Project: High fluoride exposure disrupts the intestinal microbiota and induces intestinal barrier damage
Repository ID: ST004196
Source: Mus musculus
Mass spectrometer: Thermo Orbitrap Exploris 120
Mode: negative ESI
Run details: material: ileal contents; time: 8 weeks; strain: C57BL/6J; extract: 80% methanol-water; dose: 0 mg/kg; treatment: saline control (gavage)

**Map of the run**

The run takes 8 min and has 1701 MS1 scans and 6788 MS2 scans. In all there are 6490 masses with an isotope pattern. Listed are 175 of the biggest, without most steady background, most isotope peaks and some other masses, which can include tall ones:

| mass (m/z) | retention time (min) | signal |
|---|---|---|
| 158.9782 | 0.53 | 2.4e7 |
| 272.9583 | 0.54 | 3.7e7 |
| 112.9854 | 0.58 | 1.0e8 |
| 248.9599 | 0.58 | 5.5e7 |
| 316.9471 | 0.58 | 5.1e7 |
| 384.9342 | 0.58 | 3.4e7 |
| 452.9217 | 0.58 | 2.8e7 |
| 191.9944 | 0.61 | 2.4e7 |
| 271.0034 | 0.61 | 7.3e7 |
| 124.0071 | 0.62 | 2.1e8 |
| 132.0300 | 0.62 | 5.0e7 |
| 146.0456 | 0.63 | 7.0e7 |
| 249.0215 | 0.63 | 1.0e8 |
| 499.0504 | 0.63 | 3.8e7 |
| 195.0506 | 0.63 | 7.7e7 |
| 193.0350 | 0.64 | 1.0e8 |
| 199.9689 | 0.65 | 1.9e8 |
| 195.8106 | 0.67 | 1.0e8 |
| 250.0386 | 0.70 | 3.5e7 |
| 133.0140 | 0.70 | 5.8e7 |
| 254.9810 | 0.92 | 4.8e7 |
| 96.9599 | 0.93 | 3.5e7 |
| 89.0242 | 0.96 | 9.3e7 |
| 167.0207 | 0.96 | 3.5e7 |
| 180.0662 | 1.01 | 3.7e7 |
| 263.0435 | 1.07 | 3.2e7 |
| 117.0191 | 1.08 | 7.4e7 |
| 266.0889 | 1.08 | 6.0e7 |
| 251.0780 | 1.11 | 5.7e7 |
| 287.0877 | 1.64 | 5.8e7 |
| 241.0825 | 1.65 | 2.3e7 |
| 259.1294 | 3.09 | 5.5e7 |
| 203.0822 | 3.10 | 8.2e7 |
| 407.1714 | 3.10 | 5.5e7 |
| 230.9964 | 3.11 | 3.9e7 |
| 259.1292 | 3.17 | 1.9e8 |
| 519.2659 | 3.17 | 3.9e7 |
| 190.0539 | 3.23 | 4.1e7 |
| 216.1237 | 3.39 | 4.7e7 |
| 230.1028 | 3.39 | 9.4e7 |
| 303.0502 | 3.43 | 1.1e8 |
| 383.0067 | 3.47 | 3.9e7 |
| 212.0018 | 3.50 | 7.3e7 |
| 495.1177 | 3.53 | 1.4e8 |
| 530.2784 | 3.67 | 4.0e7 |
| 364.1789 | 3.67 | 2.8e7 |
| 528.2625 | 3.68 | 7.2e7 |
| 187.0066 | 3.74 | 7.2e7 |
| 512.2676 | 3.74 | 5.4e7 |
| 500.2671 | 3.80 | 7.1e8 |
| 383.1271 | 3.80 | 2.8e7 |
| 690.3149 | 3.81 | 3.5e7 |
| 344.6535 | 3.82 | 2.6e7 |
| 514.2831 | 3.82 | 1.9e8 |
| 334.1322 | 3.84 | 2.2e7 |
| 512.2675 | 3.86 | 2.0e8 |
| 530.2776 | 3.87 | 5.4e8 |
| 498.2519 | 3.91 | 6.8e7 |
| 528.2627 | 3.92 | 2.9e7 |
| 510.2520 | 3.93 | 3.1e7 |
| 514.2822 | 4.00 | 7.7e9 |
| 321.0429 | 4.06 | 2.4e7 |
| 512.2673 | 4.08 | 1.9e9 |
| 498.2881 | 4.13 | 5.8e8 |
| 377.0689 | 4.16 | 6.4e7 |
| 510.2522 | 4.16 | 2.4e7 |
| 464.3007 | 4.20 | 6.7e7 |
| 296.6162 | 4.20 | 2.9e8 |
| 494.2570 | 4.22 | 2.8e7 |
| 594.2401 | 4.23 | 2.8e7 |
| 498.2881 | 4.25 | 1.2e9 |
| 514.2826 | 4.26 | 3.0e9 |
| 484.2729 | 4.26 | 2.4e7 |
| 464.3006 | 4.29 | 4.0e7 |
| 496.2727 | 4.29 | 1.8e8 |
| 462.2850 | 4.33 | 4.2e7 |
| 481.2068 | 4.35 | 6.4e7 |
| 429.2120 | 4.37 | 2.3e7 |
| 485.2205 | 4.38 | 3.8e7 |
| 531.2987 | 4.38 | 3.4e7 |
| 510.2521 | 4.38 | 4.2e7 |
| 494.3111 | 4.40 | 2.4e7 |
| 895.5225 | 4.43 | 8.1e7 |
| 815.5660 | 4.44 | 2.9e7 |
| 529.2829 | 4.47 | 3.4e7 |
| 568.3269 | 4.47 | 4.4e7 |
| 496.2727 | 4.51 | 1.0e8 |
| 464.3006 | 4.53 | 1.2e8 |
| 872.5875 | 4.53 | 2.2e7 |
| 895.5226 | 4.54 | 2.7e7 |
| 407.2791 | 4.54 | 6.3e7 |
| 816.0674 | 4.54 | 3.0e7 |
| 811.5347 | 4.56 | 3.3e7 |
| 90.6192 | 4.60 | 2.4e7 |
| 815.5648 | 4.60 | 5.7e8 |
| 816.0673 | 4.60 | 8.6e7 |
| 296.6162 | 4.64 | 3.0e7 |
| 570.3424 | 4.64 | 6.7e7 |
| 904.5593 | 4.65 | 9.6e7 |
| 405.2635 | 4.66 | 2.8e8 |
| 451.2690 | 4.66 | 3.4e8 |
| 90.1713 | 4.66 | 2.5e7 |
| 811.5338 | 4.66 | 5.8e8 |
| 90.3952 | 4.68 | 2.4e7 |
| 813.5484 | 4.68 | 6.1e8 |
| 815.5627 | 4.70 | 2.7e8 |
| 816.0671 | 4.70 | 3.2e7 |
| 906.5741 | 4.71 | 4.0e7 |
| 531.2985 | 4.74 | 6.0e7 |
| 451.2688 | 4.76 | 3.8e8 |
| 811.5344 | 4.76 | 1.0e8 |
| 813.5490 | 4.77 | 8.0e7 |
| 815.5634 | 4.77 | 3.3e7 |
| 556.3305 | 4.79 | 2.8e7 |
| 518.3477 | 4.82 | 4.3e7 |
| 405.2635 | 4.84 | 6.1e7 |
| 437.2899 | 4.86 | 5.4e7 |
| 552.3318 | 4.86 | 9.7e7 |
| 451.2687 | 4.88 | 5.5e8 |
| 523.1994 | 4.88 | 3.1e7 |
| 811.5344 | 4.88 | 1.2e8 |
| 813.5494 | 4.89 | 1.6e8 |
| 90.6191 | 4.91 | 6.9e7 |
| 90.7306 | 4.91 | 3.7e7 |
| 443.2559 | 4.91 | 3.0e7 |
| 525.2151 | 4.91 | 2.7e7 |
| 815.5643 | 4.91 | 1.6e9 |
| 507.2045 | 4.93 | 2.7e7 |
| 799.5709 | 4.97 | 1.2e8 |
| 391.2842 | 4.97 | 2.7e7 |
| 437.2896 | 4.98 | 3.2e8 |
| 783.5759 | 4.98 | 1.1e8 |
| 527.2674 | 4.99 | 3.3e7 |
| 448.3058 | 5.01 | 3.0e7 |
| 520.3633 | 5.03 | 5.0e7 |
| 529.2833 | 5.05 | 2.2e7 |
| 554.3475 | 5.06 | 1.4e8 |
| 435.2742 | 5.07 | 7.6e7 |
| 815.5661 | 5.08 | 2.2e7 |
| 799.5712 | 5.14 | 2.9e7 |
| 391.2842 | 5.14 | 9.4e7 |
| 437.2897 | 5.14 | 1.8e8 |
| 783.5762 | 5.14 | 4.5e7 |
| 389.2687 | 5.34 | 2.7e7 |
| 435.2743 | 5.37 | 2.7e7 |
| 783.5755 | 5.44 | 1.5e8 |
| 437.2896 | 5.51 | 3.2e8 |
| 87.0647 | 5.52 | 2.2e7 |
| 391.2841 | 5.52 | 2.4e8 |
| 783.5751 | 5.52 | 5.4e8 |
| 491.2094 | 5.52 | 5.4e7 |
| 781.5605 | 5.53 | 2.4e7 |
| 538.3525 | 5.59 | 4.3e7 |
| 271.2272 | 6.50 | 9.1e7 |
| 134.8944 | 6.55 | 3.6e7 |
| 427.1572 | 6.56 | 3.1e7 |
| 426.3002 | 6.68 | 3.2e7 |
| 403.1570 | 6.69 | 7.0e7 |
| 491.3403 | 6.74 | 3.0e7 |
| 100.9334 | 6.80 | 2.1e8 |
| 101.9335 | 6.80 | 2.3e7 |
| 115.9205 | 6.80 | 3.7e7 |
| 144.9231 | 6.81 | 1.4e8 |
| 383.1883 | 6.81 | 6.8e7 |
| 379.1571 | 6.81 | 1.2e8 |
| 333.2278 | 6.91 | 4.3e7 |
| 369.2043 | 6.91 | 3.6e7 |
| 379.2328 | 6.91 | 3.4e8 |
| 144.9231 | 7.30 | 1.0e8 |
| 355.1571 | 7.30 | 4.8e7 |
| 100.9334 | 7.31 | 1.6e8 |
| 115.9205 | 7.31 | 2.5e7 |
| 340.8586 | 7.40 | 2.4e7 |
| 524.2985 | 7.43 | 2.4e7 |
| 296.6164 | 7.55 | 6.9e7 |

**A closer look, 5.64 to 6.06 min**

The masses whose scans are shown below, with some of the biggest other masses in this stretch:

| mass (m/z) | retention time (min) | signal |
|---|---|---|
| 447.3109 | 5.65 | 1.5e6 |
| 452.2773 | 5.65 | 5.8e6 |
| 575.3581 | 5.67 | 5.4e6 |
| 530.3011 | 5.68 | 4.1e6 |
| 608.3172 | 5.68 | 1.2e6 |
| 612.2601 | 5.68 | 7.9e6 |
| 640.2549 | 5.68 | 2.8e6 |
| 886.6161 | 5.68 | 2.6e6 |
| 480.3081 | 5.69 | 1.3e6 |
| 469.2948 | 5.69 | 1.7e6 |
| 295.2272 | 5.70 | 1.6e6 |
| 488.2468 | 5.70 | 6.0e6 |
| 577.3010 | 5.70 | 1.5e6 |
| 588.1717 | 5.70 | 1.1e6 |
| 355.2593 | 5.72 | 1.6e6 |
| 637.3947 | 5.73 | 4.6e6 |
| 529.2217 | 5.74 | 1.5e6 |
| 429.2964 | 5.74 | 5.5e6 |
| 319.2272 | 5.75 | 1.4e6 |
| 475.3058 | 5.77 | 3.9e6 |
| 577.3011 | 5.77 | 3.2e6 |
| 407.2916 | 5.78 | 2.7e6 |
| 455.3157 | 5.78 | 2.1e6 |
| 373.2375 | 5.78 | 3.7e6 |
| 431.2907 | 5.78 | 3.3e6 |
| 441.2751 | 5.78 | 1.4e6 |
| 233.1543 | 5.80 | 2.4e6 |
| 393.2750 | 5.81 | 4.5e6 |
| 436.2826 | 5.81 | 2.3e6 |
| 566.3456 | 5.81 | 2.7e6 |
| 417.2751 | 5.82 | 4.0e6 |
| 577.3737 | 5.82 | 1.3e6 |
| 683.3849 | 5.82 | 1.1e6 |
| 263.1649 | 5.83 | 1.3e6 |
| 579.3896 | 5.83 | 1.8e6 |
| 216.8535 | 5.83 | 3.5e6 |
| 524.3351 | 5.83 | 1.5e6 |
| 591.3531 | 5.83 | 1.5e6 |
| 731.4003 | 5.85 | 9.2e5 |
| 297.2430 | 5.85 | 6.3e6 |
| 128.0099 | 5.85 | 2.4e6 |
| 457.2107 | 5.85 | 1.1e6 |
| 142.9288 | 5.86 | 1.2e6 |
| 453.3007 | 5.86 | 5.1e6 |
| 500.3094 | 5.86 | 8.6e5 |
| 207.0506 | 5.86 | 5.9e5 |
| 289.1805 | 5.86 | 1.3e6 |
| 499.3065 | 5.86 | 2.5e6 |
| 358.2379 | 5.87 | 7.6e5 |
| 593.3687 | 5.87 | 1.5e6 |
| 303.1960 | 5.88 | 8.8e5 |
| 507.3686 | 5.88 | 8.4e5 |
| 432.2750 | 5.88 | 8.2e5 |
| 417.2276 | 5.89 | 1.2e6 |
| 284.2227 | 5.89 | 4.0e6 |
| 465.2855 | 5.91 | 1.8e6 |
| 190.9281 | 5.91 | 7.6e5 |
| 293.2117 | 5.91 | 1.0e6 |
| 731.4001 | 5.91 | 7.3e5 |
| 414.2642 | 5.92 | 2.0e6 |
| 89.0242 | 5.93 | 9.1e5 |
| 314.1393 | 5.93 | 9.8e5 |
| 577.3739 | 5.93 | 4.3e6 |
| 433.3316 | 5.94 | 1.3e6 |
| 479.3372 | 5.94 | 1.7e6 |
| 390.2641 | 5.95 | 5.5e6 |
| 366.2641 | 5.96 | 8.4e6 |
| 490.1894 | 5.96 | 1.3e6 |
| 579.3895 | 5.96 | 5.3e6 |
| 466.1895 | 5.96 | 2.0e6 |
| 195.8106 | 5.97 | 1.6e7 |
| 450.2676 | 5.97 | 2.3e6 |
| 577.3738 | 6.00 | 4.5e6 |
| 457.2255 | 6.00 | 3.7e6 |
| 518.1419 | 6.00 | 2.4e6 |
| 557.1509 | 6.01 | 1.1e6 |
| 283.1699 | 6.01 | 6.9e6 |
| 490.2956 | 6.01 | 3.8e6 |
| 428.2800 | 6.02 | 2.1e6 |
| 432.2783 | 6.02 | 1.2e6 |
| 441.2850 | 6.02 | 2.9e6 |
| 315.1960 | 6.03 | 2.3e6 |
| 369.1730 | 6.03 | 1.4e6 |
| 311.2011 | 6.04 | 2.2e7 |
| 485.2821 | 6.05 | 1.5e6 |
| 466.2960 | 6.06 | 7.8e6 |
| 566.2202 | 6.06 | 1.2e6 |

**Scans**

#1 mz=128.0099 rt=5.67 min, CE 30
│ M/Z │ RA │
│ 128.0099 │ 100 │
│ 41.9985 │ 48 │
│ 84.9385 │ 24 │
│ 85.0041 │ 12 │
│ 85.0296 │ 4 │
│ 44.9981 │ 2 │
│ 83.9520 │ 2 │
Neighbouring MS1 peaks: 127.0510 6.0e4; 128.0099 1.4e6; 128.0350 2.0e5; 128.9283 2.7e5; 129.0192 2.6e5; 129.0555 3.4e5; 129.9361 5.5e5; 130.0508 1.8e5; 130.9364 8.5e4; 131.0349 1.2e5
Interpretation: Composition C3H2N3O3-; not identified further. Estimated probability 1.00.
Peak formulas, by exact mass:
- 41.9985 = CNO-
- 85.0041 = C2HN2O2-
- 128.0099 = C3H2N3O3- precursor

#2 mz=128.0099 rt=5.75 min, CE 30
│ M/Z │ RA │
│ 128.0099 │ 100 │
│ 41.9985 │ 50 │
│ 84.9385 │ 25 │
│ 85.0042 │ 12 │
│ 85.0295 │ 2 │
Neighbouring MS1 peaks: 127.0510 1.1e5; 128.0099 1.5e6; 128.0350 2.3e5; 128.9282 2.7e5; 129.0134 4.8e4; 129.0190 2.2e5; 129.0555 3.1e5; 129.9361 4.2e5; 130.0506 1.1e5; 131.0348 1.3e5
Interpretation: Composition C3H2N3O3-; not identified further. Estimated probability 1.00.
Peak formulas, by exact mass:
- 41.9985 = CNO-
- 85.0042 = C2HN2O2-
- 128.0099 = C3H2N3O3- precursor

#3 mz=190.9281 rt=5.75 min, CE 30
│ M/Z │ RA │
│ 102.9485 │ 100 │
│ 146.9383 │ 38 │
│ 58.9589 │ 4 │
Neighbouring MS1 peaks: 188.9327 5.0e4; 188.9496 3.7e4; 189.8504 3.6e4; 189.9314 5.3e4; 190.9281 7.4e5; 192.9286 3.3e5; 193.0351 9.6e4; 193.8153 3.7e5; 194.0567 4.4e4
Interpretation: Reads as inorganic or metal-containing ion. Estimated probability 0.80.

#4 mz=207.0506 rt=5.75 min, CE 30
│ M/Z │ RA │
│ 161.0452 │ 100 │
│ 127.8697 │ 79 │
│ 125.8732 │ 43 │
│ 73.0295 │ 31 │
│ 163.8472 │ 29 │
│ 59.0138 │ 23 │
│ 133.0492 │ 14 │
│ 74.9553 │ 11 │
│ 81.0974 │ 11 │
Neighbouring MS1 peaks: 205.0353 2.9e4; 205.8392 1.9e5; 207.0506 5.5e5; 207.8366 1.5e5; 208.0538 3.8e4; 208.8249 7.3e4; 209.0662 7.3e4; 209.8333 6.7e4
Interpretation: Composition C7H11O7-; not identified further.

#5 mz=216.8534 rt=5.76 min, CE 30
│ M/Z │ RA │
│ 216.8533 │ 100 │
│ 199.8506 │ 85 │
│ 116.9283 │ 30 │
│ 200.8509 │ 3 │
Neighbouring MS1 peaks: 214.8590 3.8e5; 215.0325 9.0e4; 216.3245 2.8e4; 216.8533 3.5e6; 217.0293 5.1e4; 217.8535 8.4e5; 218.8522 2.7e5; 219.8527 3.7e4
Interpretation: Reads as inorganic or metal-containing ion. Estimated probability 0.80.

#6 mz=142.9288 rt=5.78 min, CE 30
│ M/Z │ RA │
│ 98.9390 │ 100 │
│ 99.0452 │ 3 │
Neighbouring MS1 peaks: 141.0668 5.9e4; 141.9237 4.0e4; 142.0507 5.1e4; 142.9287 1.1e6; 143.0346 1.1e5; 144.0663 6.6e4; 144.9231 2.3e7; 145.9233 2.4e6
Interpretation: Reads as inorganic or metal-containing ion. Estimated probability 0.80.

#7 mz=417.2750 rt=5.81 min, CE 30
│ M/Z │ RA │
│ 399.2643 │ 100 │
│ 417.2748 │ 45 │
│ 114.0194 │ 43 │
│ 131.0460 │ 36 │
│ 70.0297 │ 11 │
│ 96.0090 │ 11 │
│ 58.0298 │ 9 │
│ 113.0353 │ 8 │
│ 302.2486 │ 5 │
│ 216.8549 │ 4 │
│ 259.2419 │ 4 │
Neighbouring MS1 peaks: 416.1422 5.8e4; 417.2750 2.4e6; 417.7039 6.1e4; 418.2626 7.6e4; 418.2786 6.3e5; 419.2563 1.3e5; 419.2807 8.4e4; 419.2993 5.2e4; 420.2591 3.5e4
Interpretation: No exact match. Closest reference: Asn-UDCA, CC(CCC(=O)NC(CC(N)=O)C(=O)O)C1CCC2C3C(O)CC4CC(O)CCC4(C)C3CCC12C ([M-H]- 505.3283), shifted by -88.0524 (-C4H8O2). Ion C24H37N2O4-, neutral C24H38N2O4. The link is tentative.
Peak formulas, by exact mass:
- 70.0297 = C3H4NO-
- 96.0090 = C4H2NO2-
- 113.0353 = C4H5N2O2-
- 114.0194 = C4H4NO3-
- 131.0460 = C4H7N2O3-
- 302.2486 = C20H32NO-
- 399.2643 = C24H35N2O3-
- 417.2748 = C24H37N2O4- precursor

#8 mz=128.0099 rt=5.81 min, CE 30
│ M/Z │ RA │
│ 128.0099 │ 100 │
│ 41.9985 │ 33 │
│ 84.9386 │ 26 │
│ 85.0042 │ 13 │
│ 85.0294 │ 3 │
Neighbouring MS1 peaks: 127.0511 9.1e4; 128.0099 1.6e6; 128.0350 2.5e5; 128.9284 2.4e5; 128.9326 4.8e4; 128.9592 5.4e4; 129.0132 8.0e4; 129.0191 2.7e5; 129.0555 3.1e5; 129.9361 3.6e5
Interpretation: Composition C3H2N3O3-; not identified further. Estimated probability 1.00.
Peak formulas, by exact mass:
- 41.9985 = CNO-
- 85.0042 = C2HN2O2-
- 128.0099 = C3H2N3O3- precursor

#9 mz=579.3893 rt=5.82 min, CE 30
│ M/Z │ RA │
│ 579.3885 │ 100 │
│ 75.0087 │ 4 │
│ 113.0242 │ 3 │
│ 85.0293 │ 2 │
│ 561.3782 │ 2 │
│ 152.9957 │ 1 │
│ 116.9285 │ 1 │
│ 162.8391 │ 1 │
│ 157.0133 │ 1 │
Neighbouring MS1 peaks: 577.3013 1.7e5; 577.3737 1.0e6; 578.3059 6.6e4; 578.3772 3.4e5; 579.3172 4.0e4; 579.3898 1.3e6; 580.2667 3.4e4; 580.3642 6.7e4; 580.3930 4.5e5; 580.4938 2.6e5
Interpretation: Likely formula C33H56O8 ([M-H]-, ion C33H55O8-). Estimated probability 0.76. Class: Steroids and steroid derivatives.
Peak formulas, by exact mass:
- 75.0087 = C2H3O3-
- 85.0293 = C4H5O2-
- 113.0242 = C5H5O3-
- 157.0133 = C6H5O5-
- 561.3782 = C33H53O7-
- 579.3885 = C33H55O8- precursor

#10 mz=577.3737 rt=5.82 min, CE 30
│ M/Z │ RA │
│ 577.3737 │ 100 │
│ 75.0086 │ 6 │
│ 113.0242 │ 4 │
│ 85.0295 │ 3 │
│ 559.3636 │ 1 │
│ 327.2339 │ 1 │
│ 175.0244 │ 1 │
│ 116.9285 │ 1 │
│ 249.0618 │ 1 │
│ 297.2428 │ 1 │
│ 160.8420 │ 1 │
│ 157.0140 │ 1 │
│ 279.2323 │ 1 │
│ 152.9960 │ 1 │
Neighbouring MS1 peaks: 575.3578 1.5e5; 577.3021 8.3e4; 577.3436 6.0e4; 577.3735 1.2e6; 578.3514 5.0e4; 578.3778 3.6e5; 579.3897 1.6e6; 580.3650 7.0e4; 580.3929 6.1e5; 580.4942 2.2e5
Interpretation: Likely formula C33H54O8 ([M-H]-, ion C33H53O8-). Estimated probability 0.93. Class: Steroids and steroid derivatives.
Ranked candidates for C33H54O8 [M-H]-:
- CC(C)CC(=O)CC(C)C1CCC2C3CCC4CC(OC5OC(C(=O)O)C(O)C(O)C5O)CCC4(C)C3CCC12C, p=0.05
- CC(CCCC(C)(C)O)C1CCC2C3CC=C4CC(OC5OC(C(=O)O)C(O)C(O)C5O)CCC4(C)C3CCC12C (in silico), p=0.05
- other, p=0.90
Peak formulas, by exact mass:
- 75.0086 = C2H3O3-
- 85.0295 = C4H5O2-
- 113.0242 = C5H5O3-
- 157.0140 = C6H5O5-
- 175.0244 = C6H7O6-
- 249.0618 = C9H13O8-
- 279.2323 = C18H31O2-
- 297.2428 = C18H33O3-
- 559.3636 = C33H51O7-
- 577.3737 = C33H53O8- precursor

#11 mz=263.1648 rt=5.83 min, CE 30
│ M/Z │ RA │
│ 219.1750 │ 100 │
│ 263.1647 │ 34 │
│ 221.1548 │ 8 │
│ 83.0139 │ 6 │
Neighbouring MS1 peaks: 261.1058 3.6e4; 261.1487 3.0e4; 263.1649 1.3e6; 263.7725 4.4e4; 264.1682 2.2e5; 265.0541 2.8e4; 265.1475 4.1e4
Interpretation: Likely formula C16H24O3 ([M-H]-, ion C16H23O3-). Estimated probability 0.88.
Peak formulas, by exact mass:
- 83.0139 = C4H3O2-
- 219.1750 = C15H23O-
- 221.1548 = C14H21O2-
- 263.1647 = C16H23O3- precursor

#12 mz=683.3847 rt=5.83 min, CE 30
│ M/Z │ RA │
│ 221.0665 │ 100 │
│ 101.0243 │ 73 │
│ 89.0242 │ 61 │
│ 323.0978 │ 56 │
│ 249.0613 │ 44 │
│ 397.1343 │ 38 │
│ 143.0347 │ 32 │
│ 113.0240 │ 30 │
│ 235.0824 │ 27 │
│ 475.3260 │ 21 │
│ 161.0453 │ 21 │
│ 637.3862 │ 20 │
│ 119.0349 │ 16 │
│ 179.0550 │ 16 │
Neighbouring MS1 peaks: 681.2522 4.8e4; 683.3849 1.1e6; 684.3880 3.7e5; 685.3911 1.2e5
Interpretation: Likely formula C31H58O13 ([M+HCOO]-, ion C32H59O15-). Estimated probability 0.97.
Peak formulas, by exact mass:
- 89.0242 = C3H5O3-
- 101.0243 = C4H5O3-
- 113.0240 = C5H5O3-
- 119.0349 = C4H7O4-
- 143.0347 = C6H7O4-
- 161.0453 = C6H9O5-
- 179.0550 = C6H11O6-
- 221.0665 = C8H13O7-
- 235.0824 = C9H15O7-
- 249.0613 = C9H13O8-
- 323.0978 = C12H19O10-
- 397.1343 = C15H25O12-
- 475.3260 = C25H47O8-

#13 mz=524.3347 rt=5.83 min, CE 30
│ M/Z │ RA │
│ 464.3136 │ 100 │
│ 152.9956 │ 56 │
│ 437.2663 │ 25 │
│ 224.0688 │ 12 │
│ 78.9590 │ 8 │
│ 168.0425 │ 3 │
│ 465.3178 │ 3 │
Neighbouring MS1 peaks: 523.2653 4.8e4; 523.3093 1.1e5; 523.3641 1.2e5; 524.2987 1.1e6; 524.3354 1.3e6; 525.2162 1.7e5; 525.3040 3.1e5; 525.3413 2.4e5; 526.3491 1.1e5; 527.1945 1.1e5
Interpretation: Composition C25H51NO8P-; not identified further. Estimated probability 0.99. Class: Glycerophospholipids.
Peak formulas, by exact mass:
- 78.9590 = O3P-
- 152.9956 = C3H6O5P-
- 224.0688 = C7H15NO5P-
- 437.2663 = C21H42O7P-
- 464.3136 = C23H47NO6P-

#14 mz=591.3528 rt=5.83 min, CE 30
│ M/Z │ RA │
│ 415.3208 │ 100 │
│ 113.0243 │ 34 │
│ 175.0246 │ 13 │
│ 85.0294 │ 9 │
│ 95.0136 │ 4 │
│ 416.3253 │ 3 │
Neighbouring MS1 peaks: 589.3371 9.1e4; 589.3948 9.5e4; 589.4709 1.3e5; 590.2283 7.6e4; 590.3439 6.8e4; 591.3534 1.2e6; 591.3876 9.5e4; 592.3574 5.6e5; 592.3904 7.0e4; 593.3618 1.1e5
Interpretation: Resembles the [M-H]- spectrum of Olean-12-en-28-oic acid, 3-(beta-D-glucopyranuronosyloxy)-23-hydroxy-, (3beta,5xi,9xi,18xi)- (CC1(C)CCC2(C(=O)O)CCC3(C)C(=CCC4C5(C)CCC(OC6OC(C(=O)O)C(O)C(O)C6O)C(C)(CO)C5CCC43C)C2C1, m/z 647.3801); the precursor differs by -C3H4O. Formula C33H52O9, [M-H]-. The formula is firmer than the structure.
Peak formulas, by exact mass:
- 85.0294 = C4H5O2-
- 113.0243 = C5H5O3-
- 175.0246 = C6H7O6-
- 415.3208 = C27H43O3-

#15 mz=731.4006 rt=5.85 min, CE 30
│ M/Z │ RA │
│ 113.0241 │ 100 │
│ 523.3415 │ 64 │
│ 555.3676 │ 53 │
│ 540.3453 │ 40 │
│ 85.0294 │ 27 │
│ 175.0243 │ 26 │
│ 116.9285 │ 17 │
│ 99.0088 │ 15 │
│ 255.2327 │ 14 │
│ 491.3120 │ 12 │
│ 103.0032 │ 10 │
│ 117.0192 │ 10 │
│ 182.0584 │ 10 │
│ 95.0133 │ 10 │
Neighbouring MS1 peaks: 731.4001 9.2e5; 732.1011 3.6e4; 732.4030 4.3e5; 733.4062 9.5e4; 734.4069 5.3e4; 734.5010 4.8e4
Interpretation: Composition C40H59O12-; not identified further. Estimated probability 0.93.
Peak formulas, by exact mass:
- 85.0294 = C4H5O2-
- 95.0133 = C5H3O2-
- 99.0088 = C4H3O3-
- 103.0032 = C3H3O4-
- 113.0241 = C5H5O3-
- 117.0192 = C4H5O4-
- 175.0243 = C6H7O6-
- 182.0584 = C9H10O4-•
- 255.2327 = C16H31O2-
- 523.3415 = C33H47O5-
- 540.3453 = C33H48O6-•
- 555.3676 = C34H51O6-

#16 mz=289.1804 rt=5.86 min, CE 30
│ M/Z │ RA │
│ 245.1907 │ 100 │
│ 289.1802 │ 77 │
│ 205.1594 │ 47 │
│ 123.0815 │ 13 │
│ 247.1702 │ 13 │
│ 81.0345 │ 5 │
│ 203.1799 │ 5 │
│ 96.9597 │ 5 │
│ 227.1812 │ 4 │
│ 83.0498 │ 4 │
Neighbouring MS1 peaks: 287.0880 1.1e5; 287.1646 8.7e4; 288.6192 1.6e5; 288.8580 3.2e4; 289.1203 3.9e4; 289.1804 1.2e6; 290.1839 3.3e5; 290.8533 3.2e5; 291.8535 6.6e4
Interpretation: Likely formula C18H26O3 ([M-H]-, ion C18H25O3-). Estimated probability 0.98.
Peak formulas, by exact mass:
- 81.0345 = C5H5O-
- 123.0815 = C8H11O-
- 203.1799 = C15H23-
- 205.1594 = C14H21O-
- 245.1907 = C17H25O-
- 247.1702 = C16H23O2-
- 289.1802 = C18H25O3- precursor

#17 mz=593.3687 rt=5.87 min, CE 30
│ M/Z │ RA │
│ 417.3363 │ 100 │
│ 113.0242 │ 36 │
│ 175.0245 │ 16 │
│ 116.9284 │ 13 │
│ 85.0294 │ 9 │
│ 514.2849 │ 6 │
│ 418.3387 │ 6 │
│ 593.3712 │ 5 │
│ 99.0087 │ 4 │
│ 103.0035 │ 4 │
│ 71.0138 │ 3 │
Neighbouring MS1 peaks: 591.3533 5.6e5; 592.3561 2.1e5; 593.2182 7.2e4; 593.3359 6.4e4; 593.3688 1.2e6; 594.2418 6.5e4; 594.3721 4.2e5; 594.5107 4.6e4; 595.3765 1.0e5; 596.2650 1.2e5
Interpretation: Likely formula C33H54O9 ([M-H]-, ion C33H53O9-). Estimated probability 0.96.
Peak formulas, by exact mass:
- 85.0294 = C4H5O2-
- 113.0242 = C5H5O3-
- 175.0245 = C6H7O6-
- 417.3363 = C27H45O3-
- 593.3712 = C33H53O9- precursor

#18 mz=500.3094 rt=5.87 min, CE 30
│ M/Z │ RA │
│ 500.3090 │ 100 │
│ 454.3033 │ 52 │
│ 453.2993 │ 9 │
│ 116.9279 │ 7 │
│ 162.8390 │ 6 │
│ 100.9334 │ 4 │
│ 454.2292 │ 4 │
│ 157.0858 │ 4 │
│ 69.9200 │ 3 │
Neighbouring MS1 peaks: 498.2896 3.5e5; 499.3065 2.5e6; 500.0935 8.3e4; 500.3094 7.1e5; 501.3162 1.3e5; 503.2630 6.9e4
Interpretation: Ion formula probably C30H43O6-. What was isolated is the M+1 isotope of that ion.

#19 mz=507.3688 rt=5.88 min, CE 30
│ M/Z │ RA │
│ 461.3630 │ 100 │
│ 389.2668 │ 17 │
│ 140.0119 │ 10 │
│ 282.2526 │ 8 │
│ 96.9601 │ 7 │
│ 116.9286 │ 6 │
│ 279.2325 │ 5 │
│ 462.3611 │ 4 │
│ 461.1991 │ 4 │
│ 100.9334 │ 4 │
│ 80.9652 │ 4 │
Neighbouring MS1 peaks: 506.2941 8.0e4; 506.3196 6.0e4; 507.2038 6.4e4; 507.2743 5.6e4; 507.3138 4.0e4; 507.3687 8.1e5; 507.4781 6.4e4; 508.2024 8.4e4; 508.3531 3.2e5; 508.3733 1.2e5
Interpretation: Composition C30H51O6-; not identified further. This scan alone may not settle the call. Estimated probability 0.96.
Peak formulas, by exact mass:
- 140.0119 = C6H4O4-•
- 279.2325 = C18H31O2-
- 461.3630 = C29H49O4-

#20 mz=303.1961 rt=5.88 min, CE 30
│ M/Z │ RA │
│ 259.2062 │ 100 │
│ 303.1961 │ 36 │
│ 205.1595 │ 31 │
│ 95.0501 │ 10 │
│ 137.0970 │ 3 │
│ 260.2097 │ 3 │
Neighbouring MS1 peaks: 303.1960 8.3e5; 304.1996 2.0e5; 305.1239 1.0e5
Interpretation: Likely formula C19H28O3 ([M-H]-, ion C19H27O3-). Estimated probability 0.98.
Peak formulas, by exact mass:
- 95.0501 = C6H7O-
- 205.1595 = C14H21O-
- 259.2062 = C18H27O-
- 303.1961 = C19H27O3- precursor

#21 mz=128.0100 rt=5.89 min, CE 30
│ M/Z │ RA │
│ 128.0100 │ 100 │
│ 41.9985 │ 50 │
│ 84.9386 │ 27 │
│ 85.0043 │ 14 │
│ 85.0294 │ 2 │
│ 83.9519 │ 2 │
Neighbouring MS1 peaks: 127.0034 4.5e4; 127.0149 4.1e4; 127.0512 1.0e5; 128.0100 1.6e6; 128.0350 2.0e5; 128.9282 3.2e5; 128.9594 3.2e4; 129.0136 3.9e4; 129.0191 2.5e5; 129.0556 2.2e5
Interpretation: Composition C3H2N3O3-; not identified further. Estimated probability 1.00.
Peak formulas, by exact mass:
- 41.9985 = CNO-
- 85.0043 = C2HN2O2-
- 128.0100 = C3H2N3O3- precursor

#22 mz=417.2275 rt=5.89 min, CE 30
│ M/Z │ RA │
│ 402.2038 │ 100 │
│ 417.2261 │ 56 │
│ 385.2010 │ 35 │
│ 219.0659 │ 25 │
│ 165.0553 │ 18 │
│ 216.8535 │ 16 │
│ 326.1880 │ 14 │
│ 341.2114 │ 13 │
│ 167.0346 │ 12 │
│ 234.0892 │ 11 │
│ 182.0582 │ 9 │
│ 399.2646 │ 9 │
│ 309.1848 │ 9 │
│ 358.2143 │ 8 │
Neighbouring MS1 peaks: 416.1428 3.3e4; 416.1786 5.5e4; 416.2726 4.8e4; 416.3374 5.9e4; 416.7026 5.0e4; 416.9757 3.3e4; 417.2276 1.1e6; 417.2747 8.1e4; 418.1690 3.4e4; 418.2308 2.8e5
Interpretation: Likely formula C24H34O6 ([M-H]-, ion C24H33O6-). Estimated probability 0.99.
Peak formulas, by exact mass:
- 165.0553 = C9H9O3-
- 167.0346 = C8H7O4-
- 219.0659 = C12H11O4-
- 234.0892 = C13H14O4-•
- 309.1848 = C21H25O2-
- 326.1880 = C21H26O3-•
- 341.2114 = C22H29O3-
- 385.2010 = C23H29O5-
- 402.2038 = C23H30O6-•
- 417.2261 = C24H33O6- precursor

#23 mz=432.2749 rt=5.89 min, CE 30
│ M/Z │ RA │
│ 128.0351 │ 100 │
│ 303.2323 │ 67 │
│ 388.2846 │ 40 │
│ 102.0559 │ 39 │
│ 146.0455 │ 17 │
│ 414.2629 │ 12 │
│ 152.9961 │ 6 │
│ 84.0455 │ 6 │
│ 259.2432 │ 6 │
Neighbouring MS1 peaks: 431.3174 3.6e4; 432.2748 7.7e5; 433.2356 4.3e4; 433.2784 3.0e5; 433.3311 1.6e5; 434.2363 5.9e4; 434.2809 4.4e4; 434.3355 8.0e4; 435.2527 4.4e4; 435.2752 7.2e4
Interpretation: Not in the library, but it fragments like Glu-DCA (CC(CCC(=O)NC(CCC(=O)O)C(=O)O)C1CCC2C3CCC4CC(O)CCC4(C)C3CC(O)C12C) offset by -88.0524 = -C4H8O2. So [M-H]- of C25H39NO5. The formula is firmer than the structure.
Peak formulas, by exact mass:
- 84.0455 = C4H6NO-
- 102.0559 = C4H8NO2-
- 128.0351 = C5H6NO3-
- 146.0455 = C5H8NO4-
- 259.2432 = C19H31-
- 303.2323 = C20H31O2-
- 388.2846 = C24H38NO3-

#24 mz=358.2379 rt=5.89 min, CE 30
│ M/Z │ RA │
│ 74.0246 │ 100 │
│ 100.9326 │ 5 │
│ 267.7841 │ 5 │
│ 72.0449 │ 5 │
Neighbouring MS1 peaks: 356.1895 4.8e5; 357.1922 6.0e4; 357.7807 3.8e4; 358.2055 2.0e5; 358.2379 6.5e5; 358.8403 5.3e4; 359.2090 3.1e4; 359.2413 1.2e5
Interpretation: Ion formula probably C22H32NO3-. Estimated probability 0.54.
Peak formulas, by exact mass:
- 72.0449 = C3H6NO-
- 74.0246 = C2H4NO2-

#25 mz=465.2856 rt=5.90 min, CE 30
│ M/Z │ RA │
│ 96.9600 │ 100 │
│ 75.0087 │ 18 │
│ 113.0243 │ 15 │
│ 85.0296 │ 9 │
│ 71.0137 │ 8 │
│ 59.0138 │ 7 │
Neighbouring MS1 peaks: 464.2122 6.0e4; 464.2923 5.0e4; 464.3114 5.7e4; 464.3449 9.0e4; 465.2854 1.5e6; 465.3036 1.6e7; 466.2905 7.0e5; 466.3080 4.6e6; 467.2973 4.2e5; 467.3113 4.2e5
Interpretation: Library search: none. No formula scored well. The spectrum may be mixed.

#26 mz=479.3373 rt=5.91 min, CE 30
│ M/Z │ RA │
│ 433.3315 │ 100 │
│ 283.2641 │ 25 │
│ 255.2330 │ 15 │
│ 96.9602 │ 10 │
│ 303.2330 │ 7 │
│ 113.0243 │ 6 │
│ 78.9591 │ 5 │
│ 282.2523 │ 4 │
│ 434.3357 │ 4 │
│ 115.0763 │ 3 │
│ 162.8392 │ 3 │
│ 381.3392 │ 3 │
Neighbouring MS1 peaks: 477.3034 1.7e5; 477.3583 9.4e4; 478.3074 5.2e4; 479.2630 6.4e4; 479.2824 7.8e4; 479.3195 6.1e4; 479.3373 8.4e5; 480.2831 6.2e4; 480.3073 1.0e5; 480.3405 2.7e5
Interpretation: Ion formula probably C28H47O6-. Estimated probability 0.83.
Peak formulas, by exact mass:
- 113.0243 = C5H5O3-
- 255.2330 = C16H31O2-
- 283.2641 = C18H35O2-
- 303.2330 = C20H31O2-
- 433.3315 = C27H45O4-

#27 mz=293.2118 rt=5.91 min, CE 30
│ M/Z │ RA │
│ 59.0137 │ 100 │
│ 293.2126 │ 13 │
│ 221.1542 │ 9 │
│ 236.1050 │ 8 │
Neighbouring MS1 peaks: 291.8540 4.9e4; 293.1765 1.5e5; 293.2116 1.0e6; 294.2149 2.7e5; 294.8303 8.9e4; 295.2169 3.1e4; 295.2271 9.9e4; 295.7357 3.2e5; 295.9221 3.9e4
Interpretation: Likely formula C18H30O3 ([M-H]-, ion C18H29O3-). Estimated probability 0.85.
Peak formulas, by exact mass:
- 59.0137 = C2H3O2-
- 221.1542 = C14H21O2-
- 293.2126 = C18H29O3- precursor

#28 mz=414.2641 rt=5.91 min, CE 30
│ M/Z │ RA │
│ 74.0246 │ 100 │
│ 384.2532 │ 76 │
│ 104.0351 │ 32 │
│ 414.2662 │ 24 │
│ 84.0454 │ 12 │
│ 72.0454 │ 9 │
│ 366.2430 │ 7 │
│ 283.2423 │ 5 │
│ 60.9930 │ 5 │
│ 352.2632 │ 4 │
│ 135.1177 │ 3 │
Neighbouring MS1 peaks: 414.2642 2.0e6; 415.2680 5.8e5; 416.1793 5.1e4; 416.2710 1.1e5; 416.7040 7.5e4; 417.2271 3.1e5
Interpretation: Probably FA 22:6 amide of serine, C25H37NO4, as [M-H]-. Estimated probability 0.83.
Peak formulas, by exact mass:
- 60.9930 = CHO3-
- 72.0454 = C3H6NO-
- 74.0246 = C2H4NO2-
- 84.0454 = C4H6NO-
- 104.0351 = C3H6NO3-
- 283.2423 = C21H31-
- 366.2430 = C24H32NO2-
- 384.2532 = C24H34NO3-
- 414.2662 = C25H36NO4- precursor

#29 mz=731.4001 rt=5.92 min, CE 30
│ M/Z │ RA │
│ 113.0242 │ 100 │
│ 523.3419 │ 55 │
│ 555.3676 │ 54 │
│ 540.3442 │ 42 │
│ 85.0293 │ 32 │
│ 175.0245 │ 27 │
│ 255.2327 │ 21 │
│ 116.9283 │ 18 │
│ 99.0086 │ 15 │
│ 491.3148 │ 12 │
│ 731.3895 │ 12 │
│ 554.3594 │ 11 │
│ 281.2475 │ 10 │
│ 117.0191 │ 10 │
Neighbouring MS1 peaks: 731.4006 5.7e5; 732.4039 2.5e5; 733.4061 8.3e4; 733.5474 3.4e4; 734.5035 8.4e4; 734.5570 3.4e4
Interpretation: Likely formula C40H60O12 ([M-H]-, ion C40H59O12-). Estimated probability 0.93.
Peak formulas, by exact mass:
- 85.0293 = C4H5O2-
- 99.0086 = C4H3O3-
- 113.0242 = C5H5O3-
- 117.0191 = C4H5O4-
- 175.0245 = C6H7O6-
- 255.2327 = C16H31O2-
- 281.2475 = C18H33O2-
- 491.3148 = C32H43O4-
- 523.3419 = C33H47O5-
- 540.3442 = C33H48O6-•
- 554.3594 = C34H50O6-•
- 555.3676 = C34H51O6-

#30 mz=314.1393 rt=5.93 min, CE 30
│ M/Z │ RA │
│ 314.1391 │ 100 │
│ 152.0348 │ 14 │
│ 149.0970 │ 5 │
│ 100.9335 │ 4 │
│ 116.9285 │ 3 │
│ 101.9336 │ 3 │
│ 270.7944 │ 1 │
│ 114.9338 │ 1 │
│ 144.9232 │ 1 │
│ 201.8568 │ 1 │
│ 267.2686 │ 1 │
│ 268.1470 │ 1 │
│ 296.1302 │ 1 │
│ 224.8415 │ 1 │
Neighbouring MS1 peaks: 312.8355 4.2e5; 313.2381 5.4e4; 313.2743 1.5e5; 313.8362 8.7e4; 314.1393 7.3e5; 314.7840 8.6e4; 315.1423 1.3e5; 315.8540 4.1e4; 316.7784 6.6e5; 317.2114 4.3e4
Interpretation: Likely formula C18H21NO4 ([M-H]-, ion C18H20NO4-). Estimated probability 0.90.
Ranked candidates for C18H21NO4 [M-H]-:
- Cc1cc([N+](=O)[O-])cc(Cc2cc(C(C)(C)C)ccc2O)c1O (in silico), p=0.12
- other, p=0.88
Peak formulas, by exact mass:
- 149.0970 = C10H13O-
- 152.0348 = C7H6NO3-
- 314.1391 = C18H20NO4- precursor

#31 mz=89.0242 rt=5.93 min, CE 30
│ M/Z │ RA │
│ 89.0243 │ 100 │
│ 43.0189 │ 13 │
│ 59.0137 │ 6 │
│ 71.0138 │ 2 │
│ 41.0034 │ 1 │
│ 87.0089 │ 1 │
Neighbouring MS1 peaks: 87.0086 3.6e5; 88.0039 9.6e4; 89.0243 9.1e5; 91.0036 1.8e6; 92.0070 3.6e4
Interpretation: Composition C3H5O3-; not identified further. Estimated probability 1.00.
Peak formulas, by exact mass:
- 41.0034 = C2HO-
- 43.0189 = C2H3O-
- 59.0137 = C2H3O2-
- 71.0138 = C3H3O2-
- 89.0243 = C3H5O3- precursor

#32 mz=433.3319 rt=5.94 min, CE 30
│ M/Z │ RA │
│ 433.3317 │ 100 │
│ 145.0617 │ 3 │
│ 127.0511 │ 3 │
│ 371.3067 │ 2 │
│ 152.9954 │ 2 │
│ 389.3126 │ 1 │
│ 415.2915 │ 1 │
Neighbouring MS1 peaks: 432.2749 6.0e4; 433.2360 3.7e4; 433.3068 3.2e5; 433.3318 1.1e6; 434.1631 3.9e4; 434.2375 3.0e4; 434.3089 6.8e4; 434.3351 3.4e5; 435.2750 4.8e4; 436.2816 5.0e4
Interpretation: Ion formula probably C27H45O4-. Another ion of the same compound would help confirm this.

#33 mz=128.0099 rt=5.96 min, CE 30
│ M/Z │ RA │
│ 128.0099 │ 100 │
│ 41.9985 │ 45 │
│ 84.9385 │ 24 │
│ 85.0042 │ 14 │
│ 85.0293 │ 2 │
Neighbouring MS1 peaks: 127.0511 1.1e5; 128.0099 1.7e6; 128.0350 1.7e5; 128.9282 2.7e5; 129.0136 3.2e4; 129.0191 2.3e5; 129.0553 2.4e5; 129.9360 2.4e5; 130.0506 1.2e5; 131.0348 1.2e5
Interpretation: Composition C3H2N3O3-; not identified further. Estimated probability 1.00.
Peak formulas, by exact mass:
- 41.9985 = CNO-
- 85.0042 = C2HN2O2-
- 128.0099 = C3H2N3O3- precursor

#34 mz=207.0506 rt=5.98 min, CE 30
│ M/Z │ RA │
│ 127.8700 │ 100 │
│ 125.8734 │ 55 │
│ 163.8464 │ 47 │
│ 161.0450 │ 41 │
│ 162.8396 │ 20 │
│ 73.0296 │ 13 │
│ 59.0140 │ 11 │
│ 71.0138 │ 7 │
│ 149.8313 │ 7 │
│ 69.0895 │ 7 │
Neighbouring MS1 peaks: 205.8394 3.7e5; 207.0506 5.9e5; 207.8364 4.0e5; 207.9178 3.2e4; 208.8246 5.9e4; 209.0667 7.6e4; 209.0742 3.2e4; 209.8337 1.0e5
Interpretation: Composition C7H11O7-; not identified further. Some main peaks are unassigned, so the spectrum may be mixed.

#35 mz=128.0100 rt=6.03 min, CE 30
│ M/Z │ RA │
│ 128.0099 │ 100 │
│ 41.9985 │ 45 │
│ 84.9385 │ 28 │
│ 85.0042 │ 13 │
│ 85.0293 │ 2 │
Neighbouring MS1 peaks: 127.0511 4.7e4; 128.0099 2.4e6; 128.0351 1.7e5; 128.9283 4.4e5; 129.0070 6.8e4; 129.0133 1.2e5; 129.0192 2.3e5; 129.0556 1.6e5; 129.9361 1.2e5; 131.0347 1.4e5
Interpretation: Composition C3H2N3O3-; not identified further. Estimated probability 1.00.
Peak formulas, by exact mass:
- 41.9985 = CNO-
- 85.0042 = C2HN2O2-
- 128.0099 = C3H2N3O3- precursor

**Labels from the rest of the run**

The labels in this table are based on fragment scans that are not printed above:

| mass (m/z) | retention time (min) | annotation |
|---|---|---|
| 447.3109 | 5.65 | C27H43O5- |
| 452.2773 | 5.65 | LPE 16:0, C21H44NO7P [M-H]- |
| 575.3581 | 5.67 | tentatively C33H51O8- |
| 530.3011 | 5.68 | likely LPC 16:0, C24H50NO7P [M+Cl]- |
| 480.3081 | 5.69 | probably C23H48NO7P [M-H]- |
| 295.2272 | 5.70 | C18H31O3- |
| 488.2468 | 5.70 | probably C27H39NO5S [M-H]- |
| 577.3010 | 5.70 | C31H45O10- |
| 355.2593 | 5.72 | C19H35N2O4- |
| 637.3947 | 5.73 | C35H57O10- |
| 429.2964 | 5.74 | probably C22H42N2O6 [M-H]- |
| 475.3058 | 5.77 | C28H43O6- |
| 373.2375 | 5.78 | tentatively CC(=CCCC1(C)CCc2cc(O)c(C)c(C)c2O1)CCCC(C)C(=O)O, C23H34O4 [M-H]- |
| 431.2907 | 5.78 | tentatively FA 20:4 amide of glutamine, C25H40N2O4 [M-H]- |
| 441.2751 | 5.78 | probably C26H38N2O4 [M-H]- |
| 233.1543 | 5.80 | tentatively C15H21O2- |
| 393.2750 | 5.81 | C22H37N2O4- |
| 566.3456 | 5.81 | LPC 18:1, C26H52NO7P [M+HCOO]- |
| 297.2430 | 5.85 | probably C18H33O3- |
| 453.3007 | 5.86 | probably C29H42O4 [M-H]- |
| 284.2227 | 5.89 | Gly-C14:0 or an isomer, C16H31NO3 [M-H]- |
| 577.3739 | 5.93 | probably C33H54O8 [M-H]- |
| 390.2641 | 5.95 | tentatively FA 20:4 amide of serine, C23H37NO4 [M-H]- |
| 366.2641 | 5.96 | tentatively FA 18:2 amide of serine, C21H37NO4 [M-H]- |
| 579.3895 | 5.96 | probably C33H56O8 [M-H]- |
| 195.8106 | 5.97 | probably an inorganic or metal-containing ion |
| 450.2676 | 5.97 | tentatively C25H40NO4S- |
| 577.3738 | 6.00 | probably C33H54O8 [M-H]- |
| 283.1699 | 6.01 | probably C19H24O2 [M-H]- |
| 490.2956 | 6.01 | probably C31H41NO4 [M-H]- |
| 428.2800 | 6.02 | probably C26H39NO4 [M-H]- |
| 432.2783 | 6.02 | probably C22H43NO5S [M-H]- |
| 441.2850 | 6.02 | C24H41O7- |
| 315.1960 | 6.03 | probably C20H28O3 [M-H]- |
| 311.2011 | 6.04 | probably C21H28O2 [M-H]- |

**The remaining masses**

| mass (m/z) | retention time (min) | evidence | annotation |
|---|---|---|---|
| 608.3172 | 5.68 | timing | probably [M+CF3COO]- of the molecule that gives 530.3011 (likely LPC 16:0) |
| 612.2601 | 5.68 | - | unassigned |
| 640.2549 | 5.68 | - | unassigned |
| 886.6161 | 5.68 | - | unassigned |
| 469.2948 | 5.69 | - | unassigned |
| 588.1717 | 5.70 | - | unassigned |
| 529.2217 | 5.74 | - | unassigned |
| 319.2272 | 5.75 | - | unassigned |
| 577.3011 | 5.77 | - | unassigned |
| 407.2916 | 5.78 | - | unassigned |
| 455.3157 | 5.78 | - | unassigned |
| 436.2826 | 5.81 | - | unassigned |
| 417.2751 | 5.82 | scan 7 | probably C24H38N2O4 [M-H]- |
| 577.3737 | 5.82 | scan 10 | probably C33H54O8 [M-H]- |
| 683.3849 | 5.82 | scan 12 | probably C31H58O13 [M+HCOO]- |
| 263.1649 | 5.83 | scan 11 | probably C16H24O3 [M-H]- |
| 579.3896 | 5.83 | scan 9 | probably C33H56O8 [M-H]- |
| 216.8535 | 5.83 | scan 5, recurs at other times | probably an inorganic or metal-containing ion (perhaps background, or a peak's tail) |
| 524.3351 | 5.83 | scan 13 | C25H51NO8P- |
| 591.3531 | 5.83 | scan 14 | probably C33H52O9 [M-H]- |
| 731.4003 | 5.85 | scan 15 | C40H59O12- |
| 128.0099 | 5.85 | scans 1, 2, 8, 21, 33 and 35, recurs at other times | C3H2N3O3- (perhaps background, or a peak's tail) |
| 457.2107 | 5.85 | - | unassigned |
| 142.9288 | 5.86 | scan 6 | probably an inorganic or metal-containing ion |
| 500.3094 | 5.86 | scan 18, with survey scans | probably an isotope peak of 499.3065 |
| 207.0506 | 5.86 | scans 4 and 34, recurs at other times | probably C7H11O7- (perhaps background, or a peak's tail) |
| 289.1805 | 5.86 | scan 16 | probably C18H26O3 [M-H]- |
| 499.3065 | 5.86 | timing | probably [M+HCOO]- of the molecule that gives 453.3007 (C29H42O4) |
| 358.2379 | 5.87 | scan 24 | tentatively C22H32NO3- |
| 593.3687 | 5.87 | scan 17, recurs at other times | probably C33H54O9 [M-H]- (perhaps background, or a peak's tail) |
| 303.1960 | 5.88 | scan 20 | probably C19H28O3 [M-H]- |
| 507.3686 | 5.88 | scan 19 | probably C30H51O6- |
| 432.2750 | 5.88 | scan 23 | probably C25H39NO5 [M-H]- |
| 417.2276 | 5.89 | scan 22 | probably C24H34O6 [M-H]- |
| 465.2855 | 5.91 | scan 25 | unassigned |
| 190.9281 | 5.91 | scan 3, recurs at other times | probably an inorganic or metal-containing ion (perhaps background, or a peak's tail) |
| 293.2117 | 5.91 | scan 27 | probably C18H30O3 [M-H]- |
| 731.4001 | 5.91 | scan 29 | probably C40H60O12 [M-H]- |
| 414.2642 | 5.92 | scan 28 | likely FA 22:6 amide of serine, C25H37NO4 [M-H]- |
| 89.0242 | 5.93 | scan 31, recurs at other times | C3H5O3- (perhaps background, or a peak's tail) |
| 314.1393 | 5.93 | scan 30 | probably C18H21NO4 [M-H]- |
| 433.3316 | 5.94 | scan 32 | tentatively C27H45O4- |
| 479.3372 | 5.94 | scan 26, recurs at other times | tentatively C28H47O6- (perhaps background, or a peak's tail) |
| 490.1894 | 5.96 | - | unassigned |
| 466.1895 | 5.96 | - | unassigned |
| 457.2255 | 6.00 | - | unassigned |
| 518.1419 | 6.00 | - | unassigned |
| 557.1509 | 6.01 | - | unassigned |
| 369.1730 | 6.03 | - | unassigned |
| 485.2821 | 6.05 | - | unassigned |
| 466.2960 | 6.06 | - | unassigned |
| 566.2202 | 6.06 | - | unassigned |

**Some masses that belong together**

- At 5.68 min, 2 masses probably come from one molecule, likely LPC 16:0 (C24H50NO7P): 530.3011 [M+Cl]- and 608.3172 [M+CF3COO]-.
- At 5.86 min, 2 masses probably come from one molecule, C29H42O4: 453.3007 [M-H]- and 499.3065 [M+HCOO]-.